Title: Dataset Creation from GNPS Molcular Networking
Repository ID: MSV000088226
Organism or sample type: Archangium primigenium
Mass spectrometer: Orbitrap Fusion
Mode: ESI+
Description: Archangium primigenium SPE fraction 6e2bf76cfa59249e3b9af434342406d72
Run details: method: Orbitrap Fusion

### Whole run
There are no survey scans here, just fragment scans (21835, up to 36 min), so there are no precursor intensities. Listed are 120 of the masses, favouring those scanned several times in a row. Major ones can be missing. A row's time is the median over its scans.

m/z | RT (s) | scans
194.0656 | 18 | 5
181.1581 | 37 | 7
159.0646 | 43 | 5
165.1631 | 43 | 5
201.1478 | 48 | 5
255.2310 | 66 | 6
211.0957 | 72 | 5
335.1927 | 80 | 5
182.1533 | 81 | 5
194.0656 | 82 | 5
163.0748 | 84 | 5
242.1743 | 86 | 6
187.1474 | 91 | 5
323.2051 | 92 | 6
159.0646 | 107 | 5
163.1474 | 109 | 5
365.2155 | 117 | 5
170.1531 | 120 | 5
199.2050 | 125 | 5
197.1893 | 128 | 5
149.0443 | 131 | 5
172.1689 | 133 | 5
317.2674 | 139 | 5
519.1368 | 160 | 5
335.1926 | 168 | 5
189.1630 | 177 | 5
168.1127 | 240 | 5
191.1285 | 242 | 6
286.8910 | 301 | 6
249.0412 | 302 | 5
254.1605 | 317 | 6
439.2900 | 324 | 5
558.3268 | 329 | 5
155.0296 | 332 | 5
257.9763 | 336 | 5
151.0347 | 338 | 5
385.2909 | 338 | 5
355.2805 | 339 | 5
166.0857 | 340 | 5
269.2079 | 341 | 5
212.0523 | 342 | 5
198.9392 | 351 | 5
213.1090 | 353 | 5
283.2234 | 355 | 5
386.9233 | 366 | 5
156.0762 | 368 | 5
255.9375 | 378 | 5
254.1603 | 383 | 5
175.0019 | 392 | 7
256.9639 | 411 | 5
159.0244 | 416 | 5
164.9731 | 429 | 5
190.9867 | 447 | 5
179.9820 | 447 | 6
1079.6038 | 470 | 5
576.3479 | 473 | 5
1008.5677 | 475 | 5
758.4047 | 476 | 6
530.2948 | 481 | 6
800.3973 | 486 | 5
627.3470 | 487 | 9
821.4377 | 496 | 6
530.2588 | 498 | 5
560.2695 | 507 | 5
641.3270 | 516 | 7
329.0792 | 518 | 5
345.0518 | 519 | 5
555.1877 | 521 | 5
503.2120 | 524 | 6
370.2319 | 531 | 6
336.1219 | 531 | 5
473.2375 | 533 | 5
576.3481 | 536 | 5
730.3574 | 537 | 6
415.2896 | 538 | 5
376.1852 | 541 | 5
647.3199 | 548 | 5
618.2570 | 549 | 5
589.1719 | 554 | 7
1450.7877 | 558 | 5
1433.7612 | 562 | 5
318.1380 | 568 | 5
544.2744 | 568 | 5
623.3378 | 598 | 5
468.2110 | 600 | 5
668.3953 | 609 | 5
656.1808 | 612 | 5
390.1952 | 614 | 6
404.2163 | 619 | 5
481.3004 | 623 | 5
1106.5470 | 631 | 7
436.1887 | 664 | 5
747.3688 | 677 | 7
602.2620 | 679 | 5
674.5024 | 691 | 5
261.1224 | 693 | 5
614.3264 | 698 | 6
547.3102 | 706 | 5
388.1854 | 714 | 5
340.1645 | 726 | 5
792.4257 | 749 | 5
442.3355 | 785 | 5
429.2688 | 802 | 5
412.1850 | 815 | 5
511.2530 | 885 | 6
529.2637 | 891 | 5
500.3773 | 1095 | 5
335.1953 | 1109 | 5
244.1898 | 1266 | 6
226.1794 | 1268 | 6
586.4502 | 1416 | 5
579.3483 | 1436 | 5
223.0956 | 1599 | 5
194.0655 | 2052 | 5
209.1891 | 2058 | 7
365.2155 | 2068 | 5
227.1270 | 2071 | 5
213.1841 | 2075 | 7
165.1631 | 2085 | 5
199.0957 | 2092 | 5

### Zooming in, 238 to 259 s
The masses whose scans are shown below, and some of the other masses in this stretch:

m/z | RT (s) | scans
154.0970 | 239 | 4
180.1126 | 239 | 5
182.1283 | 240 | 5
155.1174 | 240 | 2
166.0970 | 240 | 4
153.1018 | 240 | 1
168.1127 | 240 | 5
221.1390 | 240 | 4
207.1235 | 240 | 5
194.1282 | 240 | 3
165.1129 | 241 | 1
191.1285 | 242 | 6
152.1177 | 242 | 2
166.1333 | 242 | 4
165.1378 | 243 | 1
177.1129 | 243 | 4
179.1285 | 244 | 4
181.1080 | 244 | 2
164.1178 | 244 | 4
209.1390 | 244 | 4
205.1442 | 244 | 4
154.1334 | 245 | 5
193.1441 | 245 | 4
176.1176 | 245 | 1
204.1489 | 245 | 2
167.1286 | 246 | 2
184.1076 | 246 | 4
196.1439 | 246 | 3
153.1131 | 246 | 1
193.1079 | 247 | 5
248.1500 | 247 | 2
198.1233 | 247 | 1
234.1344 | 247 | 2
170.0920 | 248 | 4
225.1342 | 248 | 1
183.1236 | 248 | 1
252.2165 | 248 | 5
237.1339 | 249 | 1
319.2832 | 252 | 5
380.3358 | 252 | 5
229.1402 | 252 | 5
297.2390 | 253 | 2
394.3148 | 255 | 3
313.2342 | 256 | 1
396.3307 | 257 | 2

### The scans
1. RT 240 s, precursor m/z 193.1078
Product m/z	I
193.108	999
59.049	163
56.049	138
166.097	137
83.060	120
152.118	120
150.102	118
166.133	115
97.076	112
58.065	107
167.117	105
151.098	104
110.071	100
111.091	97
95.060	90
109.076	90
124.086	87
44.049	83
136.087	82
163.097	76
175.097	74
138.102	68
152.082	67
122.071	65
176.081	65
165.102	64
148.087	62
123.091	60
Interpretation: Ion formula probably C9H13N4O+. This spectrum alone may not be enough to confirm it.
Peak formulas, by exact mass: m/z 44.049 C2H6N+ | m/z 56.049 C3H6N+ | m/z 58.065 C3H8N+ | m/z 59.049 C3H7O+ | m/z 83.060 C4H7N2+ | m/z 95.060 C5H7N2+ (loss of C4H6N2O) | m/z 97.076 C5H9N2+ (loss of C4H4N2O) | m/z 109.076 C6H9N2+ (loss of C3H4N2O) | m/z 110.071 C5H8N3+ (loss of C4H5NO) | m/z 111.091 C6H11N2+ (loss of C3H2N2O) | m/z 122.071 C6H8N3+ (loss of C3H5NO) | m/z 123.091 C7H11N2+ (loss of C2H2N2O) | m/z 124.086 C6H10N3+ (loss of C3H3NO) | m/z 136.087 C7H10N3+ (loss of C2H3NO) | m/z 138.102 C7H12N3+ (loss of C2HNO) | m/z 148.087 C8H10N3+ (loss of CH3NO) | m/z 150.102 C8H12N3+ (loss of HNCO) | m/z 151.098 C7H11N4+ (loss of C2H2O) | m/z 152.082 C7H10N3O+ (loss of C2H3N) | m/z 163.097 C8H11N4+ (loss of CH2O) | m/z 166.097 C8H12N3O+ (loss of HCN) | m/z 175.097 C9H11N4+ (loss of H2O) | m/z 176.081 C9H10N3O+ (loss of NH3) | m/z 193.108 precursor

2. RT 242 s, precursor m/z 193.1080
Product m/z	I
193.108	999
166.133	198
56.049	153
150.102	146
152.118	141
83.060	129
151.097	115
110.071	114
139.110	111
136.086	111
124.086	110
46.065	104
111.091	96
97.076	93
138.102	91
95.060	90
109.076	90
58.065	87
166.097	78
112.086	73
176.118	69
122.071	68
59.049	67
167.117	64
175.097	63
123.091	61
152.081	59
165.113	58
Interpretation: Ion formula probably C9H13N4O+. This spectrum alone may not be enough to confirm it.
Peak formulas, by exact mass: m/z 46.065 C2H8N+ | m/z 56.049 C3H6N+ | m/z 58.065 C3H8N+ | m/z 59.049 C3H7O+ | m/z 83.060 C4H7N2+ | m/z 95.060 C5H7N2+ (loss of C4H6N2O) | m/z 97.076 C5H9N2+ (loss of C4H4N2O) | m/z 109.076 C6H9N2+ (loss of C3H4N2O) | m/z 110.071 C5H8N3+ (loss of C4H5NO) | m/z 111.091 C6H11N2+ (loss of C3H2N2O) | m/z 112.086 C5H10N3+ (loss of C4H3NO) | m/z 122.071 C6H8N3+ (loss of C3H5NO) | m/z 123.091 C7H11N2+ (loss of C2H2N2O) | m/z 124.086 C6H10N3+ (loss of C3H3NO) | m/z 136.086 C7H10N3+ (loss of C2H3NO) | m/z 138.102 C7H12N3+ (loss of C2HNO) | m/z 150.102 C8H12N3+ (loss of HNCO) | m/z 151.097 C7H11N4+ (loss of C2H2O) | m/z 152.081 C7H10N3O+ (loss of C2H3N) | m/z 165.113 C8H13N4+ (loss of CO) | m/z 166.097 C8H12N3O+ (loss of HCN) | m/z 175.097 C9H11N4+ (loss of H2O) | m/z 193.108 precursor

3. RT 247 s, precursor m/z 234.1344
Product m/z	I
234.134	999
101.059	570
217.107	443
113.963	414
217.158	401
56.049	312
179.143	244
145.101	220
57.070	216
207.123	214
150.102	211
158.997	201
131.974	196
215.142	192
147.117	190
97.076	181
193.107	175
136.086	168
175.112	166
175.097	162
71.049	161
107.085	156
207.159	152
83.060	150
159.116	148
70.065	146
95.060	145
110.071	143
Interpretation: Precursor loses HCN to 207.123. Fragments with one fitting formula: 159.116 C12H15+, 150.102 C8H12N3+, 136.086 C7H10N3+, 110.071 C5H8N3+, 101.059 C5H9O2+, 97.076 C5H9N2+, 95.060 C5H7N2+, 83.060 C4H7N2+, 71.049 C4H7O+, 70.065 C4H8N+, 57.070 C4H9+, 56.049 C3H6N+. No confident formula. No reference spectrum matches.

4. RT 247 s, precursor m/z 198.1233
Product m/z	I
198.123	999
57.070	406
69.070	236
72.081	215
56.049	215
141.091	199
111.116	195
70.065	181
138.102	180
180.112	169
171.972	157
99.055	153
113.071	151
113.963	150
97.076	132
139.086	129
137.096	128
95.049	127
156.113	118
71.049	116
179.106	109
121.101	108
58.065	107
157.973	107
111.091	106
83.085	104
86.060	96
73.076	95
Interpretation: Precursor loses H2O to 180.112, C2H2O to 156.113, C2H4O2 to 138.102. Tentative formulas, best first: C9H16N3O2+, score 0.76. Under C9H16N3O2+: assigned ions: 180.112 C9H14N3O+, 156.113 C7H14N3O+, 141.091 C8H13O2+, 139.086 C7H11N2O+, 138.102 C7H12N3+, 113.071 C5H9N2O+, 111.116 C8H15+, 111.091 C6H11N2+, 99.055 C4H7N2O+, 97.076 C5H9N2+, 95.049 C6H7O+, 86.060 C4H8NO+, 83.085 C6H11+, 73.076 C3H9N2+, 72.081 C4H10N+, 71.049 C4H7O+, 70.065 C4H8N+, 69.070 C5H9+, 58.065 C3H8N+, 57.070 C4H9+, 56.049 C3H6N+. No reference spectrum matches.

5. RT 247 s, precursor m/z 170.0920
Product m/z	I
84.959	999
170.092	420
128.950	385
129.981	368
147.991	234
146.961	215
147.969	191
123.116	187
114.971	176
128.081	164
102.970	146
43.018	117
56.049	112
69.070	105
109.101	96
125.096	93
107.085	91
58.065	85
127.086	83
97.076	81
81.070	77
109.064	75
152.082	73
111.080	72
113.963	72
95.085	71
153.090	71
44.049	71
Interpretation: Precursor loses C2H2O to 128.081. Fragments with one fitting formula: 153.090 C9H13O2+, 152.082 C7H10N3O+, 128.081 C5H10N3O+, 127.086 C6H11N2O+, 125.096 C8H13O+, 111.080 C7H11O+, 109.101 C8H13+, 109.064 C7H9O+, 107.085 C8H11+, 97.076 C5H9N2+, 95.085 C7H11+, 81.070 C6H9+, 69.070 C5H9+, 58.065 C3H8N+, 56.049 C3H6N+, 44.049 C2H6N+, 43.018 C2H3O+. No confident formula. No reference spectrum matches.

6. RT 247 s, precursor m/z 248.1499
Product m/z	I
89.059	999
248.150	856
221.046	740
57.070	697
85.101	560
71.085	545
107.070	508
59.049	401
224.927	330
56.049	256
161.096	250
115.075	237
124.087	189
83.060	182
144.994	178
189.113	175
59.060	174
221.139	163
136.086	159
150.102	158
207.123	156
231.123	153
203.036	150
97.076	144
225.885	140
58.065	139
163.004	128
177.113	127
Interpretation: Ion formula probably C12H18N5O+. Another ion of the same compound would help confirm this.
Peak formulas, by exact mass: m/z 56.049 C3H6N+ | m/z 57.070 C4H9+ | m/z 58.065 C3H8N+ | m/z 59.049 C3H7O+ | m/z 59.060 C2H7N2+ | m/z 71.085 C5H11+ | m/z 83.060 C4H7N2+ | m/z 85.101 C6H13+ | m/z 97.076 C5H9N2+ | m/z 124.087 C6H10N3+ | m/z 136.086 C7H10N3+ | m/z 150.102 C8H12N3+ (loss of C4H6N2O) | m/z 189.113 C10H13N4+ (loss of C2H5NO) | m/z 207.123 C10H15N4O+ (loss of C2H3N) | m/z 231.123 C12H15N4O+ (loss of NH3) | m/z 248.150 precursor

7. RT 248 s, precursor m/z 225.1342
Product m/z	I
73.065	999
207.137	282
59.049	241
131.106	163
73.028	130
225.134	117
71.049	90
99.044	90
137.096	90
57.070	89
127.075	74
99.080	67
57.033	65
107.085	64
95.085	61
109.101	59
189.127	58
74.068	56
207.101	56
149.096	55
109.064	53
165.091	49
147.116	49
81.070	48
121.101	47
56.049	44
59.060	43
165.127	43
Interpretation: Ion formula probably C10H17N4O2+. Another ion of the same compound would help confirm this.
Peak formulas, by exact mass: m/z 56.049 C3H6N+ | m/z 57.033 C3H5O+ | m/z 57.070 C4H9+ | m/z 59.049 C3H7O+ | m/z 59.060 C2H7N2+ | m/z 71.049 C4H7O+ | m/z 73.028 C3H5O2+ | m/z 73.065 C4H9O+ | m/z 81.070 C6H9+ | m/z 95.085 C7H11+ | m/z 99.044 C5H7O2+ | m/z 99.080 C6H11O+ | m/z 107.085 C8H11+ | m/z 109.064 C7H9O+ | m/z 109.101 C8H13+ | m/z 127.075 C7H11O2+ (loss of C3H6N4) | m/z 131.106 C7H15O2+ (loss of C3H2N4) | m/z 225.134 precursor

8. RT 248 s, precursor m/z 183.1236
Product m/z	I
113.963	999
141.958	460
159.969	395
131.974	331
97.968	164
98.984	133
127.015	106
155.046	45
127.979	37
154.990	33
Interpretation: Ion formula probably C8H15N4O+. A better scan would help confirm this. Much of the strong signal is not assigned to this ion.

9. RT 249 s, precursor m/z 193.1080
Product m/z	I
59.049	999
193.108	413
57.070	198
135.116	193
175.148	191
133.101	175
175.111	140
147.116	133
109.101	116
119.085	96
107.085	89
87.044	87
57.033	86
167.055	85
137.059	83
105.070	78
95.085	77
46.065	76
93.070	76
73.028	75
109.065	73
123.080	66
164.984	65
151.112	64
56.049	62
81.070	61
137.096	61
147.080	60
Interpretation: Fragments with one fitting formula: 147.116 C11H15+, 137.096 C9H13O+, 137.059 C8H9O2+, 135.116 C10H15+, 133.101 C10H13+, 123.080 C8H11O+, 119.085 C9H11+, 87.044 C4H7O2+, 73.028 C3H5O2+, 59.049 C3H7O+, 57.070 C4H9+, 57.033 C3H5O+, 56.049 C3H6N+, 46.065 C2H8N+. No confident formula. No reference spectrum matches.

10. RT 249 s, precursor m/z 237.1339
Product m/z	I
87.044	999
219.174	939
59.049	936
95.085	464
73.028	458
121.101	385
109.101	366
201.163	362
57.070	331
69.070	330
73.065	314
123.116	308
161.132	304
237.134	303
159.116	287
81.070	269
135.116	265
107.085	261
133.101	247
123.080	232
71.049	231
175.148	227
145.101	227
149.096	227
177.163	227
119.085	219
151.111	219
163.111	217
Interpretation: Fragments with one fitting formula: 163.111 C11H15O+, 161.132 C12H17+, 159.116 C12H15+, 145.101 C11H13+, 135.116 C10H15+, 133.101 C10H13+, 121.101 C9H13+, 119.085 C9H11+, 109.101 C8H13+, 107.085 C8H11+, 95.085 C7H11+, 87.044 C4H7O2+, 73.065 C4H9O+, 73.028 C3H5O2+, 71.049 C4H7O+, 69.070 C5H9+, 59.049 C3H7O+, 57.070 C4H9+. No confident formula. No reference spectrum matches.

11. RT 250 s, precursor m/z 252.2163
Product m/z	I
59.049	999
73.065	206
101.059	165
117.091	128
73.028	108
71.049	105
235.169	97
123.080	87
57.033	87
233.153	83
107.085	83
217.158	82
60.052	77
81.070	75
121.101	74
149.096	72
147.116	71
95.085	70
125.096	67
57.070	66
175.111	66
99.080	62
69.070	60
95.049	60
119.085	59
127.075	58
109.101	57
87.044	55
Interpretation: Ion C12H30NO4+, likely [M+NH4]+ of C12H26O4; structure open.
Peak formulas, by exact mass: m/z 57.033 C3H5O+ | m/z 57.070 C4H9+ | m/z 59.049 C3H7O+ | m/z 69.070 C5H9+ | m/z 71.049 C4H7O+ | m/z 73.028 C3H5O2+ | m/z 73.065 C4H9O+ | m/z 81.070 C6H9+ | m/z 87.044 C4H7O2+ | m/z 95.049 C6H7O+ | m/z 95.085 C7H11+ | m/z 99.080 C6H11O+ | m/z 101.059 C5H9O2+ | m/z 107.085 C8H11+ | m/z 109.101 C8H13+ | m/z 117.091 C6H13O2+ | m/z 119.085 C9H11+ | m/z 121.101 C9H13+ | m/z 123.080 C8H11O+ | m/z 125.096 C8H13O+ | m/z 127.075 C7H11O2+

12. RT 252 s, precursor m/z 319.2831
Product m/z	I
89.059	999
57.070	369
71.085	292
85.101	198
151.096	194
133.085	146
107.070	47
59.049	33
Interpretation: Level 2: Triethylene Glycol Monododecyl Ether | C18H38O4 | [M+H]+ | CCCCCCCCCCCCOCCOCCOCCO Chain, branch and double-bond positions are not determined.
Peak formulas, by exact mass: m/z 57.070 C4H9+ | m/z 71.085 C5H11+ | m/z 85.101 C6H13+ | m/z 107.070 C4H11O3+ | m/z 151.096 C6H15O4+

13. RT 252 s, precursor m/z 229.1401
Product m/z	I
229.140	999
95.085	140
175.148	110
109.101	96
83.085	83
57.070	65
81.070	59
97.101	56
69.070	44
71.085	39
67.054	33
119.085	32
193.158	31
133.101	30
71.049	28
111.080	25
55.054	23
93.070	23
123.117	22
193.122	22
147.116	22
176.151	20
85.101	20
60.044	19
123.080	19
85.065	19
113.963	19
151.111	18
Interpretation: Ion formula probably C10H22NaO4+. Another ion of the same compound would help confirm this.
Peak formulas, by exact mass: m/z 55.054 C4H7+ | m/z 57.070 C4H9+ | m/z 67.054 C5H7+ | m/z 69.070 C5H9+ | m/z 71.049 C4H7O+ | m/z 71.085 C5H11+ | m/z 81.070 C6H9+ | m/z 83.085 C6H11+ | m/z 85.065 C5H9O+ | m/z 85.101 C6H13+ | m/z 93.070 C7H9+ | m/z 95.085 C7H11+ | m/z 97.101 C7H13+ | m/z 109.101 C8H13+ | m/z 111.080 C7H11O+ | m/z 119.085 C9H11+ | m/z 123.080 C8H11O+ | m/z 123.117 C9H15+ | m/z 133.101 C10H13+ | m/z 151.111 C10H15O+ | m/z 229.140 precursor

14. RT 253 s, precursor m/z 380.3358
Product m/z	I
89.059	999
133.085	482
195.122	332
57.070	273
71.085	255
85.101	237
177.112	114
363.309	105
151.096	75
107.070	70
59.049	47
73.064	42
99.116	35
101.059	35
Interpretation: Likely 3,6,9,12-Tetraoxatetracosan-1-ol, CCCCCCCCCCCCOCCOCCOCCOCCO or a close isomer (C20H42O5, [M+NH4]+).
Peak formulas, by exact mass: m/z 57.070 C4H9+ | m/z 59.049 C3H7O+ | m/z 71.085 C5H11+ | m/z 73.064 C4H9O+ | m/z 85.101 C6H13+ | m/z 107.070 C4H11O3+ | m/z 151.096 C6H15O4+ | m/z 195.122 C8H19O5+ | m/z 363.309 C20H43O5+ (loss of NH3)

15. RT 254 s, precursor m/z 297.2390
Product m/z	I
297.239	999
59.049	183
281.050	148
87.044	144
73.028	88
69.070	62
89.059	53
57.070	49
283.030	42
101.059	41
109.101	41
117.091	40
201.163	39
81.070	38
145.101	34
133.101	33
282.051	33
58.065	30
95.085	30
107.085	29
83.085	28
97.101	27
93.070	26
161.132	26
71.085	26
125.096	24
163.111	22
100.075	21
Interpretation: Ion C16H34NaO3+, likely [M+Na]+ of C16H34O3; structure open. Another ion of the same compound would help confirm this.
Peak formulas, by exact mass: m/z 57.070 C4H9+ | m/z 59.049 C3H7O+ | m/z 69.070 C5H9+ | m/z 71.085 C5H11+ | m/z 73.028 C3H5O2+ | m/z 81.070 C6H9+ | m/z 83.085 C6H11+ | m/z 87.044 C4H7O2+ | m/z 93.070 C7H9+ | m/z 95.085 C7H11+ | m/z 97.101 C7H13+ | m/z 101.059 C5H9O2+ | m/z 107.085 C8H11+ | m/z 109.101 C8H13+ | m/z 117.091 C6H13O2+ | m/z 125.096 C8H13O+ | m/z 297.239 precursor

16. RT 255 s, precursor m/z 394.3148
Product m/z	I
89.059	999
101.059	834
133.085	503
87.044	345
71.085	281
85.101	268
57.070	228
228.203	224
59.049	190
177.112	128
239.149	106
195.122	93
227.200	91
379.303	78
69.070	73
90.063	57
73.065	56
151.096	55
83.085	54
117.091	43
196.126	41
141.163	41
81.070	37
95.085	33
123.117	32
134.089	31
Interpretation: Ion formula probably C20H44NO6+. This spectrum alone may not be enough to confirm it.
Peak formulas, by exact mass: m/z 57.070 C4H9+ | m/z 59.049 C3H7O+ | m/z 69.070 C5H9+ | m/z 71.085 C5H11+ | m/z 73.065 C4H9O+ | m/z 83.085 C6H11+ | m/z 85.101 C6H13+ | m/z 87.044 C4H7O2+ | m/z 89.059 C4H9O2+ | m/z 101.059 C5H9O2+ | m/z 117.091 C6H13O2+ | m/z 133.085 C6H13O3+ | m/z 141.163 C10H21+ | m/z 151.096 C6H15O4+ | m/z 177.112 C8H17O4+ | m/z 195.122 C8H19O5+ | m/z 239.149 C10H23O6+
Structure candidates for C20H40O6 [M+NH4]+, most likely first: 2-[2-[2-(2-hydroxyethoxy)ethoxy]ethoxy]ethyl dodecanoate, CCCCCCCCCCCC(=O)OCCOCCOCCOCCO 0.17 | not listed 0.83

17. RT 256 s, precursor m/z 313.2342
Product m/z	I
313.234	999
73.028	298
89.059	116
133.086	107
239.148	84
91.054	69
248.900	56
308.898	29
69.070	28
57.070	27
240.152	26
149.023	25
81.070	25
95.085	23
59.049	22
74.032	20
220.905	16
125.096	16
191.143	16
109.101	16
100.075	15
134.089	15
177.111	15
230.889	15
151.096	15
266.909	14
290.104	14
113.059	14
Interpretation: Ion C16H34NaO4+, likely [M+Na]+ of C16H34O4; structure open. Likely class: Organooxygen compounds. Another ion of the same compound would help confirm this.
Peak formulas, by exact mass: m/z 57.070 C4H9+ | m/z 59.049 C3H7O+ | m/z 69.070 C5H9+ | m/z 73.028 C3H5O2+ | m/z 81.070 C6H9+ | m/z 91.054 C7H7+ | m/z 95.085 C7H11+ | m/z 109.101 C8H13+ | m/z 113.059 C6H9O2+ | m/z 125.096 C8H13O+ | m/z 151.096 C6H15O4+ | m/z 313.234 precursor

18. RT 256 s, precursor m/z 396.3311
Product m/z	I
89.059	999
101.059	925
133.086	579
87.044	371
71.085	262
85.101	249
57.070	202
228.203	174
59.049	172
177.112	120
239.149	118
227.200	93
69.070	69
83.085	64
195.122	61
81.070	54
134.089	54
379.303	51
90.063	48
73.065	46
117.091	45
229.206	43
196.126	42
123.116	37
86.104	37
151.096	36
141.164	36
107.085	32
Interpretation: Ion C20H46NO6+, likely [M+NH4]+ of C20H42O6; structure open.
Peak formulas, by exact mass: m/z 57.070 C4H9+ | m/z 59.049 C3H7O+ | m/z 69.070 C5H9+ | m/z 71.085 C5H11+ | m/z 73.065 C4H9O+ | m/z 81.070 C6H9+ | m/z 83.085 C6H11+ | m/z 85.101 C6H13+ | m/z 87.044 C4H7O2+ | m/z 89.059 C4H9O2+ | m/z 101.059 C5H9O2+ | m/z 117.091 C6H13O2+ | m/z 133.086 C6H13O3+ | m/z 177.112 C8H17O4+ | m/z 195.122 C8H19O5+ | m/z 239.149 C10H23O6+ | m/z 379.303 C20H43O6+ (loss of NH3)
Structure candidates for C20H42O6 [M+NH4]+, most likely first: 2-[2-[2-[2-(2-decoxyethoxy)ethoxy]ethoxy]ethoxy]ethanol, CCCCCCCCCCOCCOCCOCCOCCOCCO 0.20 | CCCCCCCCC(C)OCCOCCOCCOCCOCCO 0.06 | CCCCCCC(C)CCOCCOCCOCCOCCOCCO 0.03 | not listed 0.71

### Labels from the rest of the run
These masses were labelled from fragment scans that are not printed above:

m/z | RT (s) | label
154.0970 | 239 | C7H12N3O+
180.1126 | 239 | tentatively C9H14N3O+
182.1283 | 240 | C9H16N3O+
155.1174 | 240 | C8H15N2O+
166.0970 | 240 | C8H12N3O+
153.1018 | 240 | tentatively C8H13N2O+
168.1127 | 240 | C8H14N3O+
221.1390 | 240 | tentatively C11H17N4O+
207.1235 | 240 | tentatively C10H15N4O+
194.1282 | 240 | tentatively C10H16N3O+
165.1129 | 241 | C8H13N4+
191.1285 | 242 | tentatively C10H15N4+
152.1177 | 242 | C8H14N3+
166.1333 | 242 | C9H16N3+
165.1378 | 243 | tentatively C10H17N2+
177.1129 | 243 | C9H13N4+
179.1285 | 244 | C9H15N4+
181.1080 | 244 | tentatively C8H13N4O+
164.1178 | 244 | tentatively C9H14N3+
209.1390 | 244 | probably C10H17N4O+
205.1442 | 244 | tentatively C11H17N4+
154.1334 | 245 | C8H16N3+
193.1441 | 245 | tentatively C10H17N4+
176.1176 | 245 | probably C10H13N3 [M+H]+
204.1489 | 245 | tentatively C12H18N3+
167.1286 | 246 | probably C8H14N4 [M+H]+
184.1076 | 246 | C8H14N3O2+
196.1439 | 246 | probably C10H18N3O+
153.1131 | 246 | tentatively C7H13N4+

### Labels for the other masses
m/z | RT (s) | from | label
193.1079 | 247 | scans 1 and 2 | tentatively C9H13N4O+
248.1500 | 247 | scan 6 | tentatively C12H18N5O+
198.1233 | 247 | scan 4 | unassigned
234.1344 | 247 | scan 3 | unassigned
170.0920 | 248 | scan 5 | unassigned
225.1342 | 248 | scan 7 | tentatively C10H17N4O2+
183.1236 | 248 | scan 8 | tentatively C8H15N4O+ (the spectrum may be mixed)
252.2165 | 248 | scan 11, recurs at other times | probably C12H26O4 [M+NH4]+ (perhaps background, or a peak's tail)
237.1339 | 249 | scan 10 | unassigned
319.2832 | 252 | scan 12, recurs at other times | putatively Triethylene Glycol Monododecyl Ether or an isomer, C18H38O4 [M+H]+, usually a lab contaminant (perhaps background, or a peak's tail)
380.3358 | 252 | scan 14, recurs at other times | likely 3,6,9,12-Tetraoxatetracosan-1-ol or an isomer, C20H42O5 [M+NH4]+, usually a lab contaminant (perhaps background, or a peak's tail)
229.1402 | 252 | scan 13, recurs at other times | tentatively C10H22NaO4+ (perhaps background, or a peak's tail)
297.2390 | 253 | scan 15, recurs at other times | probably C16H34O3 [M+Na]+ (perhaps background, or a peak's tail)
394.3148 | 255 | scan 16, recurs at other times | tentatively C20H44NO6+ (perhaps background, or a peak's tail)
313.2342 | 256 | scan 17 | probably C16H34O4 [M+Na]+
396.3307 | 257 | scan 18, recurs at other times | probably C20H42O6 [M+NH4]+ (perhaps background, or a peak's tail)